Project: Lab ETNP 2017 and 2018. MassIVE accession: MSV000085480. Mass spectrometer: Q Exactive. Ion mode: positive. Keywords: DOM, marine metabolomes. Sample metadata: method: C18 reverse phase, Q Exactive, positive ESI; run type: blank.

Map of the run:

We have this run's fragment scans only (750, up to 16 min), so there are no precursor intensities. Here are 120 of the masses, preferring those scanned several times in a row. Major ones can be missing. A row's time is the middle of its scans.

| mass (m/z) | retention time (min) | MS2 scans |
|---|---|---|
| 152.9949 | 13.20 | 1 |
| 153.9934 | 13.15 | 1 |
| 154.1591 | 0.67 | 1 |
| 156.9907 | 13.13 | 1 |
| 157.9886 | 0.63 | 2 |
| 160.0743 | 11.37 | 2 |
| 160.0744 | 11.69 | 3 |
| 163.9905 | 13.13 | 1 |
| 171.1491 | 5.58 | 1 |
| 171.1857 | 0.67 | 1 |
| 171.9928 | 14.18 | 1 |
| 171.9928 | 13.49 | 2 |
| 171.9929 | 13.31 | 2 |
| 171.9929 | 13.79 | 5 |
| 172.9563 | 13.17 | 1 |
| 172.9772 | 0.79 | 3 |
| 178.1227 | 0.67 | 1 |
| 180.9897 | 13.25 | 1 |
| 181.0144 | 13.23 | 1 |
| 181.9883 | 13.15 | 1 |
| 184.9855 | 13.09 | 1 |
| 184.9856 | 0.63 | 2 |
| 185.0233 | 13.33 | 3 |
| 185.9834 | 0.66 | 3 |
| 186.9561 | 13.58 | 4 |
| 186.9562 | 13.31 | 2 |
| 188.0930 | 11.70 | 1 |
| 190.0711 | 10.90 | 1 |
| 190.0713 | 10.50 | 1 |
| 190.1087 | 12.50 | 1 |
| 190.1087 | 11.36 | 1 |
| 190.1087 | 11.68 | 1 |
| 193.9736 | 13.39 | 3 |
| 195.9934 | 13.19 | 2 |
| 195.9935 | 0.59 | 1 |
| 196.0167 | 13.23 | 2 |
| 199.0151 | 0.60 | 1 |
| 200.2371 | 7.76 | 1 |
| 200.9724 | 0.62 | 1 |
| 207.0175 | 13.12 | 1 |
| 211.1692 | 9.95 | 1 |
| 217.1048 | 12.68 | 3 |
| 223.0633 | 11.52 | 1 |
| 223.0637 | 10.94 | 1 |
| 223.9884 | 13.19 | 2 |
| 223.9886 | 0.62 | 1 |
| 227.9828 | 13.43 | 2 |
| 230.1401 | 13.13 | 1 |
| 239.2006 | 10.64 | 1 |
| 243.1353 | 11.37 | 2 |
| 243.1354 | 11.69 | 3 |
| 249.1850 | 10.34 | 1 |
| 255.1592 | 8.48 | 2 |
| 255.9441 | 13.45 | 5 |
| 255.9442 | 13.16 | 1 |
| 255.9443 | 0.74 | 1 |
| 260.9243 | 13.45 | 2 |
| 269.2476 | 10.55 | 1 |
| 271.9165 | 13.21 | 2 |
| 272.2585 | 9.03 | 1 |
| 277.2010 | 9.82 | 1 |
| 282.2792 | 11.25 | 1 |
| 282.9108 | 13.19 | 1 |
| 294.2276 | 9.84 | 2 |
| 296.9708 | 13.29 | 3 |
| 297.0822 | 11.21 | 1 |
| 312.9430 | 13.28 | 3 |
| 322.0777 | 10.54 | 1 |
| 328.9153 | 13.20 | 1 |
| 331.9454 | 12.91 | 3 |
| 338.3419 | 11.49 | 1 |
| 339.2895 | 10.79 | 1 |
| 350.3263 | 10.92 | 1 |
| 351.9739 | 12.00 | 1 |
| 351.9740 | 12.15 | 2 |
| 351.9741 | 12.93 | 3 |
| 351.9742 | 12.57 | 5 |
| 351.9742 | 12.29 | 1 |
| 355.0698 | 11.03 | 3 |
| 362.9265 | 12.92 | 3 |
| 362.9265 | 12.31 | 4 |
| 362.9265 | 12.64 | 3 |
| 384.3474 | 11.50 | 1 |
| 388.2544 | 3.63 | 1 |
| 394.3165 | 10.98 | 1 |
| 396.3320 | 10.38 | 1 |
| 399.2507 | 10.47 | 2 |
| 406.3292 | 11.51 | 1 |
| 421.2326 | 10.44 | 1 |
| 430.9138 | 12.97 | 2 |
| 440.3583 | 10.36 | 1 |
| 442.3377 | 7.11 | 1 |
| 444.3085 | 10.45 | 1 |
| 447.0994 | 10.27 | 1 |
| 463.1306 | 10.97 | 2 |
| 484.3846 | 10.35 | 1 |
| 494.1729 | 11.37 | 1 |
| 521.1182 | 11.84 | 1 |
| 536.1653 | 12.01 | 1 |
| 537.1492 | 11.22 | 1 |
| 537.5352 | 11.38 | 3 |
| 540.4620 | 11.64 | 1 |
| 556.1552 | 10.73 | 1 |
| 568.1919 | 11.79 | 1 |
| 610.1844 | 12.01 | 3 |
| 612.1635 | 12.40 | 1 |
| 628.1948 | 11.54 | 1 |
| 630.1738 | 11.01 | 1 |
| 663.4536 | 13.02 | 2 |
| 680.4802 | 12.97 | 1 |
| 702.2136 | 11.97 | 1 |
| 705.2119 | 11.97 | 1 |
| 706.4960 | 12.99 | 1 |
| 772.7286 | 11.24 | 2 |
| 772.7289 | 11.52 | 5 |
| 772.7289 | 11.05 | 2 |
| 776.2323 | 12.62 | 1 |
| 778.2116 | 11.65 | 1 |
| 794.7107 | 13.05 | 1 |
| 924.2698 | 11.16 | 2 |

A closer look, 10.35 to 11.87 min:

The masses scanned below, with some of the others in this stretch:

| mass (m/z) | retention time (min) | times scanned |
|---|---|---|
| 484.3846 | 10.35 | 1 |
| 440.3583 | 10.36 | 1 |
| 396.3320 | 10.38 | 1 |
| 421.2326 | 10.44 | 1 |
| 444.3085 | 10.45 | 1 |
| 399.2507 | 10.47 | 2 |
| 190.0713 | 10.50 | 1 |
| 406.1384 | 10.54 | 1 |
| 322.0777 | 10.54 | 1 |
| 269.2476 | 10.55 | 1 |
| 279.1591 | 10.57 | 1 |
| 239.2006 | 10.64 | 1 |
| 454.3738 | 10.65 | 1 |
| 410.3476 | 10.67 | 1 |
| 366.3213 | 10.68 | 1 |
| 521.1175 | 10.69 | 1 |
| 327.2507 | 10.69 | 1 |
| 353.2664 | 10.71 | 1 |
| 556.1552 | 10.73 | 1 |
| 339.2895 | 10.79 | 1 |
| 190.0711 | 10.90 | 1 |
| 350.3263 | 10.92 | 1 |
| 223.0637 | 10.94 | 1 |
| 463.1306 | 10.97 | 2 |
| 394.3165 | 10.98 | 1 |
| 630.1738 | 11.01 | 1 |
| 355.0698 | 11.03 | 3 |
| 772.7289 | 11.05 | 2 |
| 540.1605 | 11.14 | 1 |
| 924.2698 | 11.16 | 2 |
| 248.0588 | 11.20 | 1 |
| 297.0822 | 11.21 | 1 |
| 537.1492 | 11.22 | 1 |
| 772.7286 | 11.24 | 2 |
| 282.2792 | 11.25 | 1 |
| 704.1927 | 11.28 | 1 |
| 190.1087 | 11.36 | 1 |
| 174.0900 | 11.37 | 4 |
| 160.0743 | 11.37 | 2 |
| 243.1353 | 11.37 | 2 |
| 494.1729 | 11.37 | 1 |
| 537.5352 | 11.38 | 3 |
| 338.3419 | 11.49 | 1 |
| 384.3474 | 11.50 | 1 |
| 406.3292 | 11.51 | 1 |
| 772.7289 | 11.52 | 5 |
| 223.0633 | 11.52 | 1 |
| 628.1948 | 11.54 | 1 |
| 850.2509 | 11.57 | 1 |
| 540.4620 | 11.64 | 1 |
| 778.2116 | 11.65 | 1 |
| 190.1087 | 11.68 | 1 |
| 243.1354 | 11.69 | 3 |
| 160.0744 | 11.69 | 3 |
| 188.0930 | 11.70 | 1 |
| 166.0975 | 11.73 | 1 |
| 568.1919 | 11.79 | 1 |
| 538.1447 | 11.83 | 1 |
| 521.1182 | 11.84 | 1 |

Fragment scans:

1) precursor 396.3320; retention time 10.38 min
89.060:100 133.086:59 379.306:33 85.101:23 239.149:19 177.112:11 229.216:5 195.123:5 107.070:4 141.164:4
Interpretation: Tentatively 2-[2-[2-[2-(2-decoxyethoxy)ethoxy]ethoxy]ethoxy]ethanol, CCCCCCCCCCOCCOCCOCCOCCOCCO or a related isomer (C20H42O6, [M+NH4]+). Class: Organooxygen compounds.
Peak assignments:
85.101 = C6H13+
89.060 = C4H9O2+
107.070 = C4H11O3+
133.086 = C6H13O3+
177.112 = C8H17O4+
195.123 = C8H19O5+
239.149 = C10H23O6+
379.306 = C20H43O6+

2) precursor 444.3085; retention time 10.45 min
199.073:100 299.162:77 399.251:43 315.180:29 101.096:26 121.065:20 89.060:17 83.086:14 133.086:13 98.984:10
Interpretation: Ion formula probably C20H47NO7P+. This scan alone may not settle the call.
Peak assignments:
83.086 = C6H11+
89.060 = C4H9O2+
98.984 = H4O4P+
101.096 = C6H13O+
121.065 = C8H9O+
133.086 = C6H13O3+
199.073 = C6H16O5P+
299.162 = C12H28O6P+
399.251 = C18H40O7P+

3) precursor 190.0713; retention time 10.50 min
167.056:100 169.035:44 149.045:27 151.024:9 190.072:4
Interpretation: Likely siloxane background ion.

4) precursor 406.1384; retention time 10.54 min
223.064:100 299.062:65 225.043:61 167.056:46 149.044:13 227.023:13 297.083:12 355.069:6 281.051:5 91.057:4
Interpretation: Likely siloxane background ion.

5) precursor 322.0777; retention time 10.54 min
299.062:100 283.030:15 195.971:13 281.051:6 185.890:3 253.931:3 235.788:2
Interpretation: Likely siloxane background ion.

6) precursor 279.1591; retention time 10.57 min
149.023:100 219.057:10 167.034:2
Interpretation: Ion C16H23O4+, likely [M+H]+ of C16H22O4; structure open. Class: Benzene and substituted derivatives.
Peak assignments:
149.023 = C8H5O3+

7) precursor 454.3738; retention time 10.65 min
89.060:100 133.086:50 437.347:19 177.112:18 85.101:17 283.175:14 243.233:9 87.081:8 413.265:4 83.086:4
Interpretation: Tentatively CCCCCCCCCCCOCCOCCOCCOCCOCCOCCO or a related isomer (C23H48O7, [M+NH4]+). Class: Organooxygen compounds.
Peak assignments:
85.101 = C6H13+
87.081 = C5H11O+
89.060 = C4H9O2+
133.086 = C6H13O3+
177.112 = C8H17O4+
243.233 = C15H31O2+
283.175 = C12H27O7+
437.347 = C23H49O7+

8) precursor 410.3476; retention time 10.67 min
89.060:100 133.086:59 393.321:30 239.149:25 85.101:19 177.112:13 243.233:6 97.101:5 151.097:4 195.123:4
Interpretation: Tentatively 2-[2-[2-[2-(2-undecoxyethoxy)ethoxy]ethoxy]ethoxy]ethanol, CCCCCCCCCCCOCCOCCOCCOCCOCCO or a related isomer (C21H44O6, [M+NH4]+). Class: Organooxygen compounds.
Peak assignments:
85.101 = C6H13+
97.101 = C7H13+
151.097 = C6H15O4+
239.149 = C10H23O6+
393.321 = C21H45O6+

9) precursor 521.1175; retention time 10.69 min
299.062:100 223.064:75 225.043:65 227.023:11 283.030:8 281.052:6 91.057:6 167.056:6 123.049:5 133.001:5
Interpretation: Likely siloxane background ion.

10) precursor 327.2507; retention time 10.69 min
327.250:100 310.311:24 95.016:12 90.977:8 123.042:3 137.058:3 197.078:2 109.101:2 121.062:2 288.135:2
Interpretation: Composition C17H36NaO4+; not identified further. Another ion of the same compound would help confirm this.

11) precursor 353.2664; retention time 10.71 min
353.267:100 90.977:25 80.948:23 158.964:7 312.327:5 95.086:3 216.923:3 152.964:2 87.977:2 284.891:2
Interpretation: Ion formula probably C19H38NaO4+. This scan alone may not settle the call.

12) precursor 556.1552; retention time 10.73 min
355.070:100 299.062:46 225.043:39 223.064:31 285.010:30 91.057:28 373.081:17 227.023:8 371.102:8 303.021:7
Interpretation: Likely siloxane background ion.

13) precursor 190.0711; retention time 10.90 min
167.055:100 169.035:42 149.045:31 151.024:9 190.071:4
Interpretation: Likely siloxane background ion.

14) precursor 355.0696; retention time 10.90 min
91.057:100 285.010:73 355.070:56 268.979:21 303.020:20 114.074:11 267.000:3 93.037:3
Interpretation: Likely siloxane background ion.

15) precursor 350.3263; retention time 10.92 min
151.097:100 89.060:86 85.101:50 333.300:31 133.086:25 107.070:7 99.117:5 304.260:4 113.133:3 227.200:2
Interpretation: Tentatively 2-[2-(2-tridecoxyethoxy)ethoxy]ethanol, CCCCCCCCCCCCCOCCOCCOCCO or a related isomer (C19H40O4, [M+NH4]+). Class: Organooxygen compounds.
Peak assignments:
85.101 = C6H13+
99.117 = C7H15+
107.070 = C4H11O3+
151.097 = C6H15O4+
333.300 = C19H41O4+

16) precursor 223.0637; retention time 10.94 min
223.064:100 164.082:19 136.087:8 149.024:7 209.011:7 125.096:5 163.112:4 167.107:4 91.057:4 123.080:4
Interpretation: No confident formula. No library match.

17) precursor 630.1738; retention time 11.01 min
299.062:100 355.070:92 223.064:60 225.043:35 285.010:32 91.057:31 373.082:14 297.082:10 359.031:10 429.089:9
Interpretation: Likely siloxane background ion.

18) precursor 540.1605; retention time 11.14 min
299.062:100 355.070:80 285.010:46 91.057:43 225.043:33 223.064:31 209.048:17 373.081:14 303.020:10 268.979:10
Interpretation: Likely siloxane background ion.

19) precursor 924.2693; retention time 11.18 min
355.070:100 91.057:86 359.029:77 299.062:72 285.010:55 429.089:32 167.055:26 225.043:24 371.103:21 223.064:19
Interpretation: Likely siloxane background ion.

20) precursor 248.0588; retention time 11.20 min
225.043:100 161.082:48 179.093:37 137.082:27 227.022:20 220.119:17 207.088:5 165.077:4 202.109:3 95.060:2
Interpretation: No confident formula. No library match.

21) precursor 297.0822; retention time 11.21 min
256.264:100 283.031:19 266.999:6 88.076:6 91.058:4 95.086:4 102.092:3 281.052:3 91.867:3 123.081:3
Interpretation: Likely metal adduct ion.

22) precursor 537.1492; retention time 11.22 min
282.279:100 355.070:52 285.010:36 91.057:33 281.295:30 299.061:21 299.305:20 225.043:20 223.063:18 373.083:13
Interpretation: Likely siloxane background ion.

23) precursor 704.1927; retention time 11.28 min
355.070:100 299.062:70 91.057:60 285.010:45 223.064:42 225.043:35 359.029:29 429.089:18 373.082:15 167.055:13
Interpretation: Likely siloxane background ion.

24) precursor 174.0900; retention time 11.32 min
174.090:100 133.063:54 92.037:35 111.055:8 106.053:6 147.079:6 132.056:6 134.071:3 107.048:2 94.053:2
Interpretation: Losses from the precursor: HCN to 147.079. No confident formula. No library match.

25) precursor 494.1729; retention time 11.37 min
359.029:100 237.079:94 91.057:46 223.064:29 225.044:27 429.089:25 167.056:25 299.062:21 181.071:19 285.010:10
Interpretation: Likely siloxane background ion.

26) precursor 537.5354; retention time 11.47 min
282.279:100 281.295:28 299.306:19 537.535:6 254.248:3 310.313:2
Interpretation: Likely N-[2-(hexadecanoylamino)ethyl]hexadecanamide, CCCCCCCCCCCCCCCC(=O)NCCNC(=O)CCCCCCCCCCCCCCC or a close isomer (C34H68N2O2, [M+H]+). Class: Fatty Acyls.
Peak assignments:
281.295 = C18H37N2+
282.279 = C18H36NO+
299.306 = C18H39N2O+
537.535 = C34H69N2O2+ (precursor)

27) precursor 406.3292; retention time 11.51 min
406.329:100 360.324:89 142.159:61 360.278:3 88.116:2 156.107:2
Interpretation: Ion formula probably C23H45NNaO3+.
Peak assignments:
142.159 = C9H20N+
360.324 = C22H43NNaO+
406.329 = C23H45NNaO3+ (precursor)

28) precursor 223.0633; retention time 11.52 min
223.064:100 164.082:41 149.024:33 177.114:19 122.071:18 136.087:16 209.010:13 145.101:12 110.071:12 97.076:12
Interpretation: No confident formula. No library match.

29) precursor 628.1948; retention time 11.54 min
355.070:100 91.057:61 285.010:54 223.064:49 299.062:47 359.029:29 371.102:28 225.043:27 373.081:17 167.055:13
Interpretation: Likely siloxane background ion.

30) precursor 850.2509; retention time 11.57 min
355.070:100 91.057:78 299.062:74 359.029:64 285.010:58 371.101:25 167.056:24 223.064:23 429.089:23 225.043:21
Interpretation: Likely siloxane background ion.

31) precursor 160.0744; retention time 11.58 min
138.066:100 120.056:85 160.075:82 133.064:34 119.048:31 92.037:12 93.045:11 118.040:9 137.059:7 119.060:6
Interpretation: Losses from the precursor: HCN to 133.064. No confident formula. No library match.

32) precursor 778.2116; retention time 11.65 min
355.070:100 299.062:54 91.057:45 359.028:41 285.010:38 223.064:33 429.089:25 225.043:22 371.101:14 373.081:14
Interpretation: Likely siloxane background ion.

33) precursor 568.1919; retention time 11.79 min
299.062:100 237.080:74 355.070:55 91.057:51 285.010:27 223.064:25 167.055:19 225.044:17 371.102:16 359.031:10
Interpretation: Likely siloxane background ion.

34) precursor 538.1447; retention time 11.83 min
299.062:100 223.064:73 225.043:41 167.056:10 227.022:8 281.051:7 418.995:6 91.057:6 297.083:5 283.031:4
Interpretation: Likely siloxane background ion.

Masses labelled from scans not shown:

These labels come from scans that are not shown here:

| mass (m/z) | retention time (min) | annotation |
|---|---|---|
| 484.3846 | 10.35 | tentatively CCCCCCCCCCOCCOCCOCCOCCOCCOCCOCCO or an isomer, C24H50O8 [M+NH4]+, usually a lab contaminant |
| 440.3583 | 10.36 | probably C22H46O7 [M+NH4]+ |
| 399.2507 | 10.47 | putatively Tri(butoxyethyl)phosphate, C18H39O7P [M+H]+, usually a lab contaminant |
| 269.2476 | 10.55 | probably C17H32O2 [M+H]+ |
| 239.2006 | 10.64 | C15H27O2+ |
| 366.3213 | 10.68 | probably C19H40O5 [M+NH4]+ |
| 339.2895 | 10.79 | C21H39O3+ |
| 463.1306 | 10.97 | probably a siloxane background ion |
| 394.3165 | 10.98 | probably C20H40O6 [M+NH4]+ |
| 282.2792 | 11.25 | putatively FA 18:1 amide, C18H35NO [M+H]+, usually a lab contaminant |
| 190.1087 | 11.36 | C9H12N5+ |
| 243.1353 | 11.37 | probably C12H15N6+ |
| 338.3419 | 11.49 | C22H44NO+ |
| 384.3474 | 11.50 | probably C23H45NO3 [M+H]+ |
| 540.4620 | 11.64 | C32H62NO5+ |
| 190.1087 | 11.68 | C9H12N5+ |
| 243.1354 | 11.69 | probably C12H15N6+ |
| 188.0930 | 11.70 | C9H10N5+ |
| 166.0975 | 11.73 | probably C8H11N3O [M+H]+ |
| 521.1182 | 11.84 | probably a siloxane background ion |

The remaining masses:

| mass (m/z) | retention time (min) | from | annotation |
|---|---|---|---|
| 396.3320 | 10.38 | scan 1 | tentatively 2-[2-[2-[2-(2-decoxyethoxy)ethoxy]ethoxy]ethoxy]ethanol or an isomer, C20H42O6 [M+NH4]+, usually a lab contaminant |
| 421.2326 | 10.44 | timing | probably [M+Na]+ of the molecule that gives 399.2507 (putatively Tri(butoxyethyl)phosphate), usually a lab contaminant |
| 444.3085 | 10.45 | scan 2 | tentatively C20H47NO7P+ |
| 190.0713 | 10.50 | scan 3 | probably a siloxane background ion |
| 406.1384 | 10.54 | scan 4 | probably a siloxane background ion |
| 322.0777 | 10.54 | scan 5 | probably a siloxane background ion |
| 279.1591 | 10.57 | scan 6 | probably C16H22O4 [M+H]+ |
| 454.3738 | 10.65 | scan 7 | tentatively CCCCCCCCCCCOCCOCCOCCOCCOCCOCCO or an isomer, C23H48O7 [M+NH4]+, usually a lab contaminant |
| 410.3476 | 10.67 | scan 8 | tentatively 2-[2-[2-[2-(2-undecoxyethoxy)ethoxy]ethoxy]ethoxy]ethanol or an isomer, C21H44O6 [M+NH4]+, usually a lab contaminant |
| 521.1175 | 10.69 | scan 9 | probably a siloxane background ion |
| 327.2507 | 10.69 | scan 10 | probably C17H36NaO4+ |
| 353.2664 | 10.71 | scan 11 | tentatively C19H38NaO4+ |
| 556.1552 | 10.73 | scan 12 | probably a siloxane background ion |
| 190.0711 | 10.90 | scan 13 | probably a siloxane background ion |
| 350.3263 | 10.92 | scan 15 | tentatively 2-[2-(2-tridecoxyethoxy)ethoxy]ethanol or an isomer, C19H40O4 [M+NH4]+, usually a lab contaminant |
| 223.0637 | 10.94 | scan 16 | unknown |
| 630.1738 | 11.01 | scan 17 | probably a siloxane background ion |
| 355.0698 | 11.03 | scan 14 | probably a siloxane background ion |
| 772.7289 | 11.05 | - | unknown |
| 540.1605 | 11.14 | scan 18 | probably a siloxane background ion |
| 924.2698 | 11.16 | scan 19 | probably a siloxane background ion |
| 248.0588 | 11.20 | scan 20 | unknown |
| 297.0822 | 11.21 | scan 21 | probably a metal adduct ion |
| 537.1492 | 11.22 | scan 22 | probably a siloxane background ion |
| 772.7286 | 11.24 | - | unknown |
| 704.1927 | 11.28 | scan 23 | probably a siloxane background ion |
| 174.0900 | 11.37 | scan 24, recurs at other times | unknown (perhaps background, or a peak's tail) |
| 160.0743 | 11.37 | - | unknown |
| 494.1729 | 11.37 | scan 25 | probably a siloxane background ion |
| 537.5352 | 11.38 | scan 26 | likely N-[2-(hexadecanoylamino)ethyl]hexadecanamide or an isomer, C34H68N2O2 [M+H]+, usually a lab contaminant |
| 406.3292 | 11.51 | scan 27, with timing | probably [M+Na]+ of the molecule that gives 384.3474 (C23H45NO3) |
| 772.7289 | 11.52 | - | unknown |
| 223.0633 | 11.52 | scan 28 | unknown |
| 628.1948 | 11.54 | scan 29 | probably a siloxane background ion |
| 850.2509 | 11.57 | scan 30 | probably a siloxane background ion |
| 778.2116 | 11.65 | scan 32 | probably a siloxane background ion |
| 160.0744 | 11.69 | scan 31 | unknown |
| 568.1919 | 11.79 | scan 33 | probably a siloxane background ion |
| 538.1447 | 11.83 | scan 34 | probably a siloxane background ion |

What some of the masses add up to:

- At 10.47 min, 2 masses probably come from one molecule, putatively Tri(butoxyethyl)phosphate (C18H39O7P), usually a lab contaminant: 399.2507 [M+H]+ and 421.2326 [M+Na]+.
- At 11.50 min, 2 masses probably come from one molecule, C23H45NO3: 384.3474 [M+H]+ and 406.3292 [M+Na]+.